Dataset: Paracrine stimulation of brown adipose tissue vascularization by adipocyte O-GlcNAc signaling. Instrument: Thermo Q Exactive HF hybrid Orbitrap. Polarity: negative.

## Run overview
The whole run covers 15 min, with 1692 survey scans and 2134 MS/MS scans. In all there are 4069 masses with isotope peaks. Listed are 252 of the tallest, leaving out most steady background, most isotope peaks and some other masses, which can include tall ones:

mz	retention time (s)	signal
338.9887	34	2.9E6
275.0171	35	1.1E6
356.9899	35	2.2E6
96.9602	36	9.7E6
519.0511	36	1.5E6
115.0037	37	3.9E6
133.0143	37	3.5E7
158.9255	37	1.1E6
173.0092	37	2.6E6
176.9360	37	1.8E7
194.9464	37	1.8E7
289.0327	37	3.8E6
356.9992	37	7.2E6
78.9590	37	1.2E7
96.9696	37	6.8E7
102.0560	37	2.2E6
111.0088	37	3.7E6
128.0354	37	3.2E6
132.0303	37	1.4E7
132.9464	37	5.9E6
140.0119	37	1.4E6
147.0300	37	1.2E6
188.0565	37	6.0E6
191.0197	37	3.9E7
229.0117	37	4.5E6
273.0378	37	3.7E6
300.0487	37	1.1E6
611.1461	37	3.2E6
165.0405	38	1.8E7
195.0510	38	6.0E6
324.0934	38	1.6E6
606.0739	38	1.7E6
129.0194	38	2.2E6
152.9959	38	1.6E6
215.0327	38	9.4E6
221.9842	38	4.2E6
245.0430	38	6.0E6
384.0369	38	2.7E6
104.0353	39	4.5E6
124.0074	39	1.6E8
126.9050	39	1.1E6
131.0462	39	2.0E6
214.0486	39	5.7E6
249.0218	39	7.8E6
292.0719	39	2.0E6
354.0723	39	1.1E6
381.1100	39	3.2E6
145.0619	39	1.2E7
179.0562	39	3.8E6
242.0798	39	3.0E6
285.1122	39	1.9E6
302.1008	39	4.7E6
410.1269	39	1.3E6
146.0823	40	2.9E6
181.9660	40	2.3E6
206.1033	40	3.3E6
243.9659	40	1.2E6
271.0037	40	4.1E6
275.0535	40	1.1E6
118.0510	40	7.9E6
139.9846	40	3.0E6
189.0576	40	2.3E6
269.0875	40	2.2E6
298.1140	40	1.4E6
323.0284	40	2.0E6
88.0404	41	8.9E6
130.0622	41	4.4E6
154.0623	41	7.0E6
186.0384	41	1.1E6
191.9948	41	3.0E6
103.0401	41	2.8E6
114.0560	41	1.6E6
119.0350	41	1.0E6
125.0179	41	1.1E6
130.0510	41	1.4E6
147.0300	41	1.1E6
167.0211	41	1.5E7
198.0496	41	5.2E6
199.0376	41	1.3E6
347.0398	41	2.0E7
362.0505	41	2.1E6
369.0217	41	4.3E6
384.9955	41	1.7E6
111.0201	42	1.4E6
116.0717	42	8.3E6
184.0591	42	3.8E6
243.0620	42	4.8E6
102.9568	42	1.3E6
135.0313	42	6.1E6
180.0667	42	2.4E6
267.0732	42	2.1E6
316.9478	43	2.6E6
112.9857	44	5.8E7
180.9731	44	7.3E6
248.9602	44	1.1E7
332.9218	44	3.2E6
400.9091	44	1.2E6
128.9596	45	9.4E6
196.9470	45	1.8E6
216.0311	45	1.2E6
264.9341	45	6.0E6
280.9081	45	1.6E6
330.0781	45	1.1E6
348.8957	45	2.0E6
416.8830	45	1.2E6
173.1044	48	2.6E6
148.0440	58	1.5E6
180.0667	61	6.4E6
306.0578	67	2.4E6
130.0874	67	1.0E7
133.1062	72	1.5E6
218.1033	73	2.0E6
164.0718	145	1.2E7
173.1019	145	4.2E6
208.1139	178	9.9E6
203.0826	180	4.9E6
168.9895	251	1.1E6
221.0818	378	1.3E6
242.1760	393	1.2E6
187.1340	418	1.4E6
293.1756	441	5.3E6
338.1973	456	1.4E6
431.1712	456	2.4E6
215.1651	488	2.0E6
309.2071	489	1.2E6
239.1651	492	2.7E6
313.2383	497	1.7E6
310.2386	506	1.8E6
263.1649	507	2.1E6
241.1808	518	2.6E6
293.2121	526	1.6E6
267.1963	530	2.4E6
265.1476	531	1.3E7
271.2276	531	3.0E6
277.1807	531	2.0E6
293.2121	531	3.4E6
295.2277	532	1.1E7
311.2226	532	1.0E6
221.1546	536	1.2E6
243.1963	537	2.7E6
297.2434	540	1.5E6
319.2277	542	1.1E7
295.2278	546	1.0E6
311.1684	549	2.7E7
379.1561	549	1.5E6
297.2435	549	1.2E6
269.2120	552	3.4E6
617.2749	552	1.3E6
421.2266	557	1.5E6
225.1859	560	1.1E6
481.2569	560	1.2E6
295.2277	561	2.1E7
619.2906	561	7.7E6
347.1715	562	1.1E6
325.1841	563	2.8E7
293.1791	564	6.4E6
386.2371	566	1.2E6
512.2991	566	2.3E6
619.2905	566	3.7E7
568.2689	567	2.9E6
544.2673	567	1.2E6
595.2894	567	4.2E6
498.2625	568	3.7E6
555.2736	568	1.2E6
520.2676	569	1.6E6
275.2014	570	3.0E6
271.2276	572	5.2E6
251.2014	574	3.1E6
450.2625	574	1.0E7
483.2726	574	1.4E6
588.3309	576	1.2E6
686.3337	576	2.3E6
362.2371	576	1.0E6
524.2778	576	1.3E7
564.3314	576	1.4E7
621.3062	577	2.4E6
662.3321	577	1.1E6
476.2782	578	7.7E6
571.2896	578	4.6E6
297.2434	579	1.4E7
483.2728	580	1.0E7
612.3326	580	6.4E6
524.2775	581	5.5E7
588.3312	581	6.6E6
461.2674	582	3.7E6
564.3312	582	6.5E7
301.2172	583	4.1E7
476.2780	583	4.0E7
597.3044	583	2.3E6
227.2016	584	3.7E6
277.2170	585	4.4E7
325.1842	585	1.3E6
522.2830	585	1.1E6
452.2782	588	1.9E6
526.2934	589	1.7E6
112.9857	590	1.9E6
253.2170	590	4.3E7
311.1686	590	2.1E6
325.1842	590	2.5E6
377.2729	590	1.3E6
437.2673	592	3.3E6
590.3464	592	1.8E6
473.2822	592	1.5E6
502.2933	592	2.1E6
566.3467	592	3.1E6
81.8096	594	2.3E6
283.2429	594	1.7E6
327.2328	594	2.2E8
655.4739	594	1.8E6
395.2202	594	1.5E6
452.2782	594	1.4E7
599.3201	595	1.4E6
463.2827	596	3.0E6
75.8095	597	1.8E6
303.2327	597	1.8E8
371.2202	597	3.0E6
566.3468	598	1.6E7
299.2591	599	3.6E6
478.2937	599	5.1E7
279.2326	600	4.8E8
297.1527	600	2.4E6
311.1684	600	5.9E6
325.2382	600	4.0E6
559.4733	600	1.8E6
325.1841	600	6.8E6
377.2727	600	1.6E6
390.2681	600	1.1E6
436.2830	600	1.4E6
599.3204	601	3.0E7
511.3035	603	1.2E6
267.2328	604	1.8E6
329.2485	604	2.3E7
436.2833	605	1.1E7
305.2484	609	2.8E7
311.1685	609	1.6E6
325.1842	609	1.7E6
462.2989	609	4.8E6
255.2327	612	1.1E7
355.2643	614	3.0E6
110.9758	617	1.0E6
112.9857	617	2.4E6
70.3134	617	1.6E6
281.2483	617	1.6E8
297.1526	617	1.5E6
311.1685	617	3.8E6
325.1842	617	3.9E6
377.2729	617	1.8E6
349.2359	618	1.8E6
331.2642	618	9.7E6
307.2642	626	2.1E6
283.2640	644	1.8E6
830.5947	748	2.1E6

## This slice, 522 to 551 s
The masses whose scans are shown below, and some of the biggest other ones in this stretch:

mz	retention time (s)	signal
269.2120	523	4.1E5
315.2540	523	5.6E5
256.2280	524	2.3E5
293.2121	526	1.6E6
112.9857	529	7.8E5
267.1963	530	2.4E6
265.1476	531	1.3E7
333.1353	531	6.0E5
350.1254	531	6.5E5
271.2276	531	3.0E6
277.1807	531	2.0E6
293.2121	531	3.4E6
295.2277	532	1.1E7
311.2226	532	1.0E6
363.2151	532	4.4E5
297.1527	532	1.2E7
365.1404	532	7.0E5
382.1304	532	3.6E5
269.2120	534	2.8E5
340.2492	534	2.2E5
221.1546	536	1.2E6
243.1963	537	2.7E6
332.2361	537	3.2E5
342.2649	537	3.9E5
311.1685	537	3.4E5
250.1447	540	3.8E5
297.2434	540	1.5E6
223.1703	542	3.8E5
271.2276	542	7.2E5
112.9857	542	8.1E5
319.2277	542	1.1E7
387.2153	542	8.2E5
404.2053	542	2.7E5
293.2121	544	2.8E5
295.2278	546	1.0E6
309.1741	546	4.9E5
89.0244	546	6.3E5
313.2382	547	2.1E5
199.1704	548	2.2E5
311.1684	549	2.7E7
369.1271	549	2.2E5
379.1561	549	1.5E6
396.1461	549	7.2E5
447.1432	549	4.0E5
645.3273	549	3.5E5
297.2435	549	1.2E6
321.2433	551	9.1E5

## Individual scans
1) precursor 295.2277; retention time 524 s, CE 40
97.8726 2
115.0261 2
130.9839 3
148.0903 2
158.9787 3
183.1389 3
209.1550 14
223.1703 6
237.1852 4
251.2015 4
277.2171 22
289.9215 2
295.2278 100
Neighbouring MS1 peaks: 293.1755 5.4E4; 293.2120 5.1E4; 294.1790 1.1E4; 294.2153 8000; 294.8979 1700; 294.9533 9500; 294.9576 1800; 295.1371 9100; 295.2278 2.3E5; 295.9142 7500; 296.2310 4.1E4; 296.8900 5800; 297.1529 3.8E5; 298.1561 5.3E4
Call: Likely formula C18H32O3 ([M-H]-, ion C18H31O3-). Estimated probability 0.94. Likely class: Fatty Acyls.
Assigned peaks: 148.0903 C10H12O-•; 183.1389 C11H19O2-; 209.1550 C13H21O2- (loss of C5H10O); 223.1703 C14H23O2- (loss of C4H8O); 237.1852 C15H25O2- (loss of C3H6O); 251.2015 C16H27O2- (loss of C2H4O); 277.2171 C18H29O2- (loss of H2O); 295.2278 C18H31O3- (precursor)

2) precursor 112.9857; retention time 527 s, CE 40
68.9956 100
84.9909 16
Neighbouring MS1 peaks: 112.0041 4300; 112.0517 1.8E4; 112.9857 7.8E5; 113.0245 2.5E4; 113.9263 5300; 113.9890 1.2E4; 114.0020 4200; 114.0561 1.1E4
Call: Tentatively Trifluoroacetic acid, O=C(O)C(F)(F)F or a related isomer (C2HF3O2, [M-H]-). Estimated probability 0.52.
Assigned peaks: 68.9956 CF3- (loss of CO2); 84.9909 CF3O- (loss of CO)
Chance of each structure for C2HF3O2 [M-H]-: Trifluoroacetic acid, O=C(O)C(F)(F)F: 48%; other: 52%

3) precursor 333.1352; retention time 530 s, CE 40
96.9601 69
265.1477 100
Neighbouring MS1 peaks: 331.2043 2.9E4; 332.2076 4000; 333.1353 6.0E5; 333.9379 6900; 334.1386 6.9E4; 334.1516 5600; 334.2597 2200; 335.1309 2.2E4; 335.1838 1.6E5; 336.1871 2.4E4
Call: [M-H+HCOONa]- of C12H26O4S; probably Dodecyl sulfate, CCCCCCCCCCCCOS(=O)(=O)O or a near isomer. Estimated probability 0.74. Likely class: Organic sulfuric acids and derivatives. This ion alone may not settle the call.
Assigned peaks: 96.9601 HO4S-; 265.1477 C12H25O4S- (loss of CHNaO2)

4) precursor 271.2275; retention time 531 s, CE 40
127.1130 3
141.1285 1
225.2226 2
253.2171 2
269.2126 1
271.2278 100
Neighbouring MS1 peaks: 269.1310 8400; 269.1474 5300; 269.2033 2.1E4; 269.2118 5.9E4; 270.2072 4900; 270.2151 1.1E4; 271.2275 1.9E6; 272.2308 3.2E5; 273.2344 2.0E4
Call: Ion formula C16H31O3-; adduct and structure open. Estimated probability 1.00. Likely class: Fatty Acyls.
Assigned peaks: 127.1130 C8H15O-; 141.1285 C9H17O-; 225.2226 C15H29O- (loss of CH2O2); 253.2171 C16H29O2- (loss of H2O); 271.2278 C16H31O3- (precursor)

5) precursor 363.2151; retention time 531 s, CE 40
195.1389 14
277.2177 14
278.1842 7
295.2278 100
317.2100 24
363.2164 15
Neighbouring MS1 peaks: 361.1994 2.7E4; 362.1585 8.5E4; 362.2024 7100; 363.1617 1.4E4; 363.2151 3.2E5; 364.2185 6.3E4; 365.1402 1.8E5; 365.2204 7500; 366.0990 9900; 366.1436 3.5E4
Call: Appears at about the same time as scan 1, and together they fit one molecule, C18H32O3, as [M-H]- there and [M-H+HCOONa]- here. So this ion is probably C19H32NaO5-.
Assigned peaks: 195.1389 C12H19O2-; 277.2177 C18H29O2- (loss of CH3NaO3); 295.2278 C18H31O3- (loss of CHNaO2); 317.2100 C18H30NaO3- (loss of CH2O2); 363.2164 C19H32NaO5- (precursor)

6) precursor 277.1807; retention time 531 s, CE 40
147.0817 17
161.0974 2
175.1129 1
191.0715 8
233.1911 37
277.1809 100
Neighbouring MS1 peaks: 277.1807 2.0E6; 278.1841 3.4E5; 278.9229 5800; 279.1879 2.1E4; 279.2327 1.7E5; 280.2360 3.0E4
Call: Ion formula C17H25O3-; adduct and structure open. Estimated probability 1.00. Likely class: Benzene and substituted derivatives.
Assigned peaks: 147.0817 C10H11O-; 161.0974 C11H13O-; 191.0715 C11H11O3- (loss of C6H14); 233.1911 C16H25O- (loss of CO2); 277.1809 C17H25O3- (precursor)

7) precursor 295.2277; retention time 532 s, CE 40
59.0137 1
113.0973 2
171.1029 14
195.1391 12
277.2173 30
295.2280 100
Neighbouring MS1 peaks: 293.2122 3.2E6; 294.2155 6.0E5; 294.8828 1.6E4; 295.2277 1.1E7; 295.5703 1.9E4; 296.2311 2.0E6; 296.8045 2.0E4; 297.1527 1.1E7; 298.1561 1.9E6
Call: Ion formula C18H31O3-; adduct and structure open. Estimated probability 1.00. Likely class: Fatty Acyls.
Assigned peaks: 113.0973 C7H13O-; 171.1029 C9H15O3-; 195.1391 C12H19O2-; 277.2173 C18H29O2- (loss of H2O); 295.2280 C18H31O3- (precursor)

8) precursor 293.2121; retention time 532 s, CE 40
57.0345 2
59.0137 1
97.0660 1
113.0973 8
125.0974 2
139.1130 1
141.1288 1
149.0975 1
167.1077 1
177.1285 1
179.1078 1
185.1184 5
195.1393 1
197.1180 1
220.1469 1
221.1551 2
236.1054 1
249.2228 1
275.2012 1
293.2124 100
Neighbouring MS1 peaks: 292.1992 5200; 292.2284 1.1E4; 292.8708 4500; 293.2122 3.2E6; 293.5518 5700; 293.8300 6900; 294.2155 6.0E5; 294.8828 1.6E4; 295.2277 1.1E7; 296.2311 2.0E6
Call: Ion formula C18H29O3-; adduct and structure open. Estimated probability 1.00. Likely class: Fatty Acyls.
Assigned peaks: 57.0345 C3H5O-; 59.0137 C2H3O2-; 97.0660 C6H9O-; 113.0973 C7H13O-; 125.0974 C8H13O-; 139.1130 C9H15O-; 141.1288 C9H17O-; 149.0975 C10H13O-; 167.1077 C10H15O2-; 177.1285 C12H17O-; 179.1078 C11H15O2-; 185.1184 C10H17O3-; 195.1393 C12H19O2- (loss of C6H10O); 197.1180 C11H17O3- (loss of C7H12); 220.1469 C14H20O2-•; 221.1551 C14H21O2- (loss of C4H8O); 249.2228 C17H29O- (loss of CO2); 275.2012 C18H27O2- (loss of H2O); 293.2124 C18H29O3- (precursor)

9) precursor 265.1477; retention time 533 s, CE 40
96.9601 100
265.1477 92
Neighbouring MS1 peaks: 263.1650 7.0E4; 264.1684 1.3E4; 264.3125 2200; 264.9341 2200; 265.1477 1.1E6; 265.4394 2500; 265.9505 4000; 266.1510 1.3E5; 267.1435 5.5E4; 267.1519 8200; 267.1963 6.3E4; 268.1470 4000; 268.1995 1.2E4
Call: Elutes with scan 3, and together they fit one molecule, C12H26O4S, as [M-H+HCOONa]- there and [M-H]- here. [M-H]- of C12H26O4S; probably Dodecyl sulfate, CCCCCCCCCCCCOS(=O)(=O)O or a near isomer. Estimated probability 0.79. Likely class: Organic sulfuric acids and derivatives.
Assigned peaks: 96.9601 HO4S-; 265.1477 C12H25O4S- (precursor)

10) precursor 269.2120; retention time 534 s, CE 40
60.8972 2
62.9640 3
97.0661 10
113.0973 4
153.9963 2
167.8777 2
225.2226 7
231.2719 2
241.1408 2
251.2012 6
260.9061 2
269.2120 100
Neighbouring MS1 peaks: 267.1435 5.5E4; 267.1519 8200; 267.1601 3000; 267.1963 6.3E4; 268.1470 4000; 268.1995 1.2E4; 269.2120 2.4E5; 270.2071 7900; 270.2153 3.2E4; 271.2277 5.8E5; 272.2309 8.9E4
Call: [M-H]- of C16H30O3; best candidate, uncertain: 7-Keto palmitic acid, CCCCCCCCCC(=O)CCCCCC(=O)O. Estimated probability 0.50. Likely class: Fatty Acyls.
Assigned peaks: 97.0661 C6H9O-; 113.0973 C7H13O-; 225.2226 C15H29O- (loss of CO2); 251.2012 C16H27O2- (loss of H2O); 269.2120 C16H29O3- (precursor)
Chance of each structure for C16H30O3 [M-H]-: 7-Keto palmitic acid, CCCCCCCCCC(=O)CCCCCC(=O)O: 50%; 11-Oxohexadecanoic acid, CCCCCC(=O)CCCCCCCCCC(=O)O: 4%; other: 46%

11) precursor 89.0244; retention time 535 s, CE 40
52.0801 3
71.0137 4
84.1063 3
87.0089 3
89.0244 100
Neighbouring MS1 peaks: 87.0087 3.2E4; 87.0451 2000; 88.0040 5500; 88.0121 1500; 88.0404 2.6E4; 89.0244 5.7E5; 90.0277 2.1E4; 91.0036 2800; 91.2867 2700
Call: Likely formula C3H6O3 ([M-H]-, ion C3H5O3-).

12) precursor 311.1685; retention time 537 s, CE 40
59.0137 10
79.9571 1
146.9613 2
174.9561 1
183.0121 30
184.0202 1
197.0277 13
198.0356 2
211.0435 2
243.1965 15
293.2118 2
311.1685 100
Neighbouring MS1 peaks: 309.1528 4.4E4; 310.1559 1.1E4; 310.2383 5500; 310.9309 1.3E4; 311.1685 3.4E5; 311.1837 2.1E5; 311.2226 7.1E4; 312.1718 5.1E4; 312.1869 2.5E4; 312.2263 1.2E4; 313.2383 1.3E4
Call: Best ion formula, uncertain: C17H27O3S-. This scan alone may not settle the call. Estimated probability 0.73.
Assigned peaks: 59.0137 C2H3O2-; 183.0121 C8H7O3S-; 197.0277 C9H9O3S-; 211.0435 C10H11O3S-; 311.1685 C17H27O3S- (precursor)

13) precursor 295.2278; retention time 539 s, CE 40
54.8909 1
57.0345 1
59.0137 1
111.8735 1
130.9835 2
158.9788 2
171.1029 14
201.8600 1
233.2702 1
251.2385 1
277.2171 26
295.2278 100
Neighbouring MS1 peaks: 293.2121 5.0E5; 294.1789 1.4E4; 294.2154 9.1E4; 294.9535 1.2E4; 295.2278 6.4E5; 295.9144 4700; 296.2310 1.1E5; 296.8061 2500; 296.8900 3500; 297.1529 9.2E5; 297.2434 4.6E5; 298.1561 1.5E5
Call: Likely the lipid FA 18:2;O (C18H32O3, [M-H]-). Estimated probability 0.76.
Assigned peaks: 59.0137 C2H3O2-; 171.1029 C9H15O3-; 251.2385 C17H31O- (loss of CO2); 277.2171 C18H29O2- (loss of H2O); 295.2278 C18H31O3- (precursor)

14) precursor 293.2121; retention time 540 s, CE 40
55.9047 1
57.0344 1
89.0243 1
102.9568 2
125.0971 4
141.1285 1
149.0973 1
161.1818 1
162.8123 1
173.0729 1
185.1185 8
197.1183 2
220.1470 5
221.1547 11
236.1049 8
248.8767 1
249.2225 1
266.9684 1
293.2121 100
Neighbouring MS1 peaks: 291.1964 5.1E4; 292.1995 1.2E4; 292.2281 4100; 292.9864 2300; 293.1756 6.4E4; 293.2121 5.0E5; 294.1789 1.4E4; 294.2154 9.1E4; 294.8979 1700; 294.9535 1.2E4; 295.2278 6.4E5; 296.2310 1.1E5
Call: Likely the lipid FA 18:3;O (C18H30O3, [M-H]-). Estimated probability 0.72.
Assigned peaks: 57.0344 C3H5O-; 89.0243 C3H5O3-; 125.0971 C8H13O-; 141.1285 C9H17O-; 149.0973 C10H13O-; 185.1185 C10H17O3-; 197.1183 C11H17O3- (loss of C7H12); 220.1470 C14H20O2-•; 221.1547 C14H21O2- (loss of C4H8O); 249.2225 C17H29O- (loss of CO2); 293.2121 C18H29O3- (precursor)

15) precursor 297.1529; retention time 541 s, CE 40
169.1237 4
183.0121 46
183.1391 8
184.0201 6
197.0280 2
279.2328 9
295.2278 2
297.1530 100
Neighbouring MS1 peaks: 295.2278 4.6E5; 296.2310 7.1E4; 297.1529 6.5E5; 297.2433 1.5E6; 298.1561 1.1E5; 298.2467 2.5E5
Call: Likely metal adduct ion. Estimated probability 0.59. The spectrum may be mixed.

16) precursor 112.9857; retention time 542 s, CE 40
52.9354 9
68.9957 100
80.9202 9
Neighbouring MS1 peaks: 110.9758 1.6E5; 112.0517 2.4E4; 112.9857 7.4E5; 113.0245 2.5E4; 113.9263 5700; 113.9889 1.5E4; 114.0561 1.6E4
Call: [M-H]- of C2HF3O2; best candidate, uncertain: Trifluoroacetic acid, O=C(O)C(F)(F)F. Estimated probability 0.53. Likely class: Carboxylic acids and derivatives.
Assigned peaks: 68.9957 CF3- (loss of CO2)
Chance of each structure for C2HF3O2 [M-H]-: Trifluoroacetic acid, O=C(O)C(F)(F)F: 53%; 2,2-difluoro-2-hydroxyacetyl fluoride, O=C(F)C(O)(F)F: 10%; 3,3,4-trifluorodioxetane, FC1OOC1(F)F: 5%; other: 32%

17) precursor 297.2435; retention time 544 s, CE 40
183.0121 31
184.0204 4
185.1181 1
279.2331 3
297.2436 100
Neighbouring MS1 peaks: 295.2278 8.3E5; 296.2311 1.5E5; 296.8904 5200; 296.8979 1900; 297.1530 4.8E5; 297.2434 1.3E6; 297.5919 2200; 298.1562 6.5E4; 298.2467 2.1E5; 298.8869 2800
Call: Ion formula C18H33O3-; adduct and structure open.

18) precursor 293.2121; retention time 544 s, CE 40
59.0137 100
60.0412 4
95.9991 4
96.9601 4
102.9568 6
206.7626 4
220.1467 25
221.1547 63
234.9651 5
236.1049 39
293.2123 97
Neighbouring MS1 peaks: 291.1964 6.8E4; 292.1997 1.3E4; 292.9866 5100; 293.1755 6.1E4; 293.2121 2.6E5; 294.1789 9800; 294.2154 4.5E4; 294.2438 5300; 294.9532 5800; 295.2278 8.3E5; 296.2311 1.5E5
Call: Likely formula C18H30O3 ([M-H]-, ion C18H29O3-). Estimated probability 0.84.
Assigned peaks: 59.0137 C2H3O2-; 220.1467 C14H20O2-•; 221.1547 C14H21O2- (loss of C4H8O); 293.2123 C18H29O3- (precursor)

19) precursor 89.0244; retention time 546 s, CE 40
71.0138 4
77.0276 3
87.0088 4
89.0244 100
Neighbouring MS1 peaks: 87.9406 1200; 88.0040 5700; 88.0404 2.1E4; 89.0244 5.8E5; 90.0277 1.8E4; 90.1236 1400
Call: Likely formula C3H6O3 ([M-H]-, ion C3H5O3-).

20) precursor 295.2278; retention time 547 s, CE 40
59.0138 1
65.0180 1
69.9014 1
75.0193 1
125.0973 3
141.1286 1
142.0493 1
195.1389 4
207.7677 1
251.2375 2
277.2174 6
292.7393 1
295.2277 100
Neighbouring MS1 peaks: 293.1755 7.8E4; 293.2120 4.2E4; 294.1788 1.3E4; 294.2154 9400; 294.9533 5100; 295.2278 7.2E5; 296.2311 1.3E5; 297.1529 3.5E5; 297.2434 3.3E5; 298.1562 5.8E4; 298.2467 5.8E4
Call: A weak lead: FA 18:2;O, C18H32O3, [M-H]-. This scan alone may not settle the call. Estimated probability 0.53.
Assigned peaks: 59.0138 C2H3O2-; 125.0973 C8H13O-; 141.1286 C9H17O-; 195.1389 C12H19O2-; 251.2375 C17H31O- (loss of CO2); 277.2174 C18H29O2- (loss of H2O); 295.2277 C18H31O3- (precursor)

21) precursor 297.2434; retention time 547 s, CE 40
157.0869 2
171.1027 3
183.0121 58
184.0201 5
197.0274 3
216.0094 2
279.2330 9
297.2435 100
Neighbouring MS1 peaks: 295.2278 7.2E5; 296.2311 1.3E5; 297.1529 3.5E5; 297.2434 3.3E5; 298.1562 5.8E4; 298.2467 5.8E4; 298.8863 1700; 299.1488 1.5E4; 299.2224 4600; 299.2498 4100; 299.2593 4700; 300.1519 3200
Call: Ion formula C18H33O3-; adduct and structure open. The spectrum may be mixed.

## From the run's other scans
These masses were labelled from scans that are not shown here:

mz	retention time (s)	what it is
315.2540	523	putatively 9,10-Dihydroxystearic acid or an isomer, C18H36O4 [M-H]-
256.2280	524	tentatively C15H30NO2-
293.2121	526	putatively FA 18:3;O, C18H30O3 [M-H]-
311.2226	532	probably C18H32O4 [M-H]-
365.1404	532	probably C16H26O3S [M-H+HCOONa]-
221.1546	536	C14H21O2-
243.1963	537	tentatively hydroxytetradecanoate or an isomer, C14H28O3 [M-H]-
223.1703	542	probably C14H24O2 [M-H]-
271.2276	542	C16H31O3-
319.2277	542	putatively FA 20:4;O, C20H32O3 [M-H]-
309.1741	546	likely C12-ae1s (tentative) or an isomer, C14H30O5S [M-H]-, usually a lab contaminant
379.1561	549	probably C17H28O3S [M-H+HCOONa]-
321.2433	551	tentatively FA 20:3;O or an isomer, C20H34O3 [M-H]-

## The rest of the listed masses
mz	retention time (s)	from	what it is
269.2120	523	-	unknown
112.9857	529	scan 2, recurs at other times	tentatively Trifluoroacetic acid or an isomer, C2HF3O2 [M-H]-, usually a lab contaminant (perhaps background, or a peak's tail)
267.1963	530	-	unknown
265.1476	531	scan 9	likely Dodecyl sulfate or an isomer, C12H26O4S [M-H]-, usually a lab contaminant
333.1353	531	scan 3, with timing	probably [M-H+HCOONa]- of the molecule that gives 265.1476 (likely Dodecyl sulfate or an isomer), usually a lab contaminant
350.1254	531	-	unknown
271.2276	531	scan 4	C16H31O3-
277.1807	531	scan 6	C17H25O3-
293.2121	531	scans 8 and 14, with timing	likely FA 18:3;O, C18H30O3 [M-H]-, though it may just be [M-H-H2O]- of the molecule that gives 311.2226 (C18H32O4)
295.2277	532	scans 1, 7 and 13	likely FA 18:2;O, C18H32O3 [M-H]-
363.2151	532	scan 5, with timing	probably [M-H+HCOONa]- of the molecule that gives 295.2277 (likely FA 18:2;O)
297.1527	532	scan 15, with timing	probably [M-H]- of the molecule that gives 365.1404 (C16H26O3S)
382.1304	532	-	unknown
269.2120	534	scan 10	tentatively 7-Keto palmitic acid, C16H30O3 [M-H]-
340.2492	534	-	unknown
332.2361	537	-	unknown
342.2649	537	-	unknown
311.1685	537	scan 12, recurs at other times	tentatively C17H27O3S- (perhaps background, or a peak's tail)
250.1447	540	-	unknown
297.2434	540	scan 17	probably C18H33O3-
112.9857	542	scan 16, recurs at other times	tentatively Trifluoroacetic acid, C2HF3O2 [M-H]-, usually a lab contaminant (perhaps background, or a peak's tail)
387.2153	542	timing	probably [M-H+HCOONa]- of the molecule that gives 319.2277 (putatively FA 20:4;O)
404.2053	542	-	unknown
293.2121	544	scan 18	probably C18H30O3 [M-H]-
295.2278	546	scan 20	tentatively FA 18:2;O, C18H32O3 [M-H]-
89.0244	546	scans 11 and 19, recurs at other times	probably C3H6O3 [M-H]- (perhaps background, or a peak's tail)
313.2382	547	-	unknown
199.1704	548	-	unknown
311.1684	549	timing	probably [M-H]- of the molecule that gives 379.1561 (C17H28O3S)
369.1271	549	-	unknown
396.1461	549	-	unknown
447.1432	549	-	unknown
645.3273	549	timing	probably [2M+Na-2H]- of the molecule that gives 379.1561 (C17H28O3S)
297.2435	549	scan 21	probably C18H33O3- (the spectrum may be mixed)

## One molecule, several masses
- At 531 s, 2 masses probably come from one molecule, likely Dodecyl sulfate or an isomer (C12H26O4S), usually a lab contaminant: 265.1476 [M-H]- and 333.1353 [M-H+HCOONa]-.
- At 532 s, 2 masses probably come from one molecule, likely FA 18:2;O (C18H32O3): 295.2277 [M-H]- and 363.2151 [M-H+HCOONa]-.
- At 532 s, 2 masses probably come from one molecule, C16H26O3S: 365.1404 [M-H+HCOONa]- and 297.1527 [M-H]-.
- At 542 s, 2 masses probably come from one molecule, putatively FA 20:4;O (C20H32O3): 319.2277 [M-H]- and 387.2153 [M-H+HCOONa]-.
- At 549 s, 3 masses probably come from one molecule, C17H28O3S: 379.1561 [M-H+HCOONa]-, 311.1684 [M-H]- and 645.3273 [2M+Na-2H]-.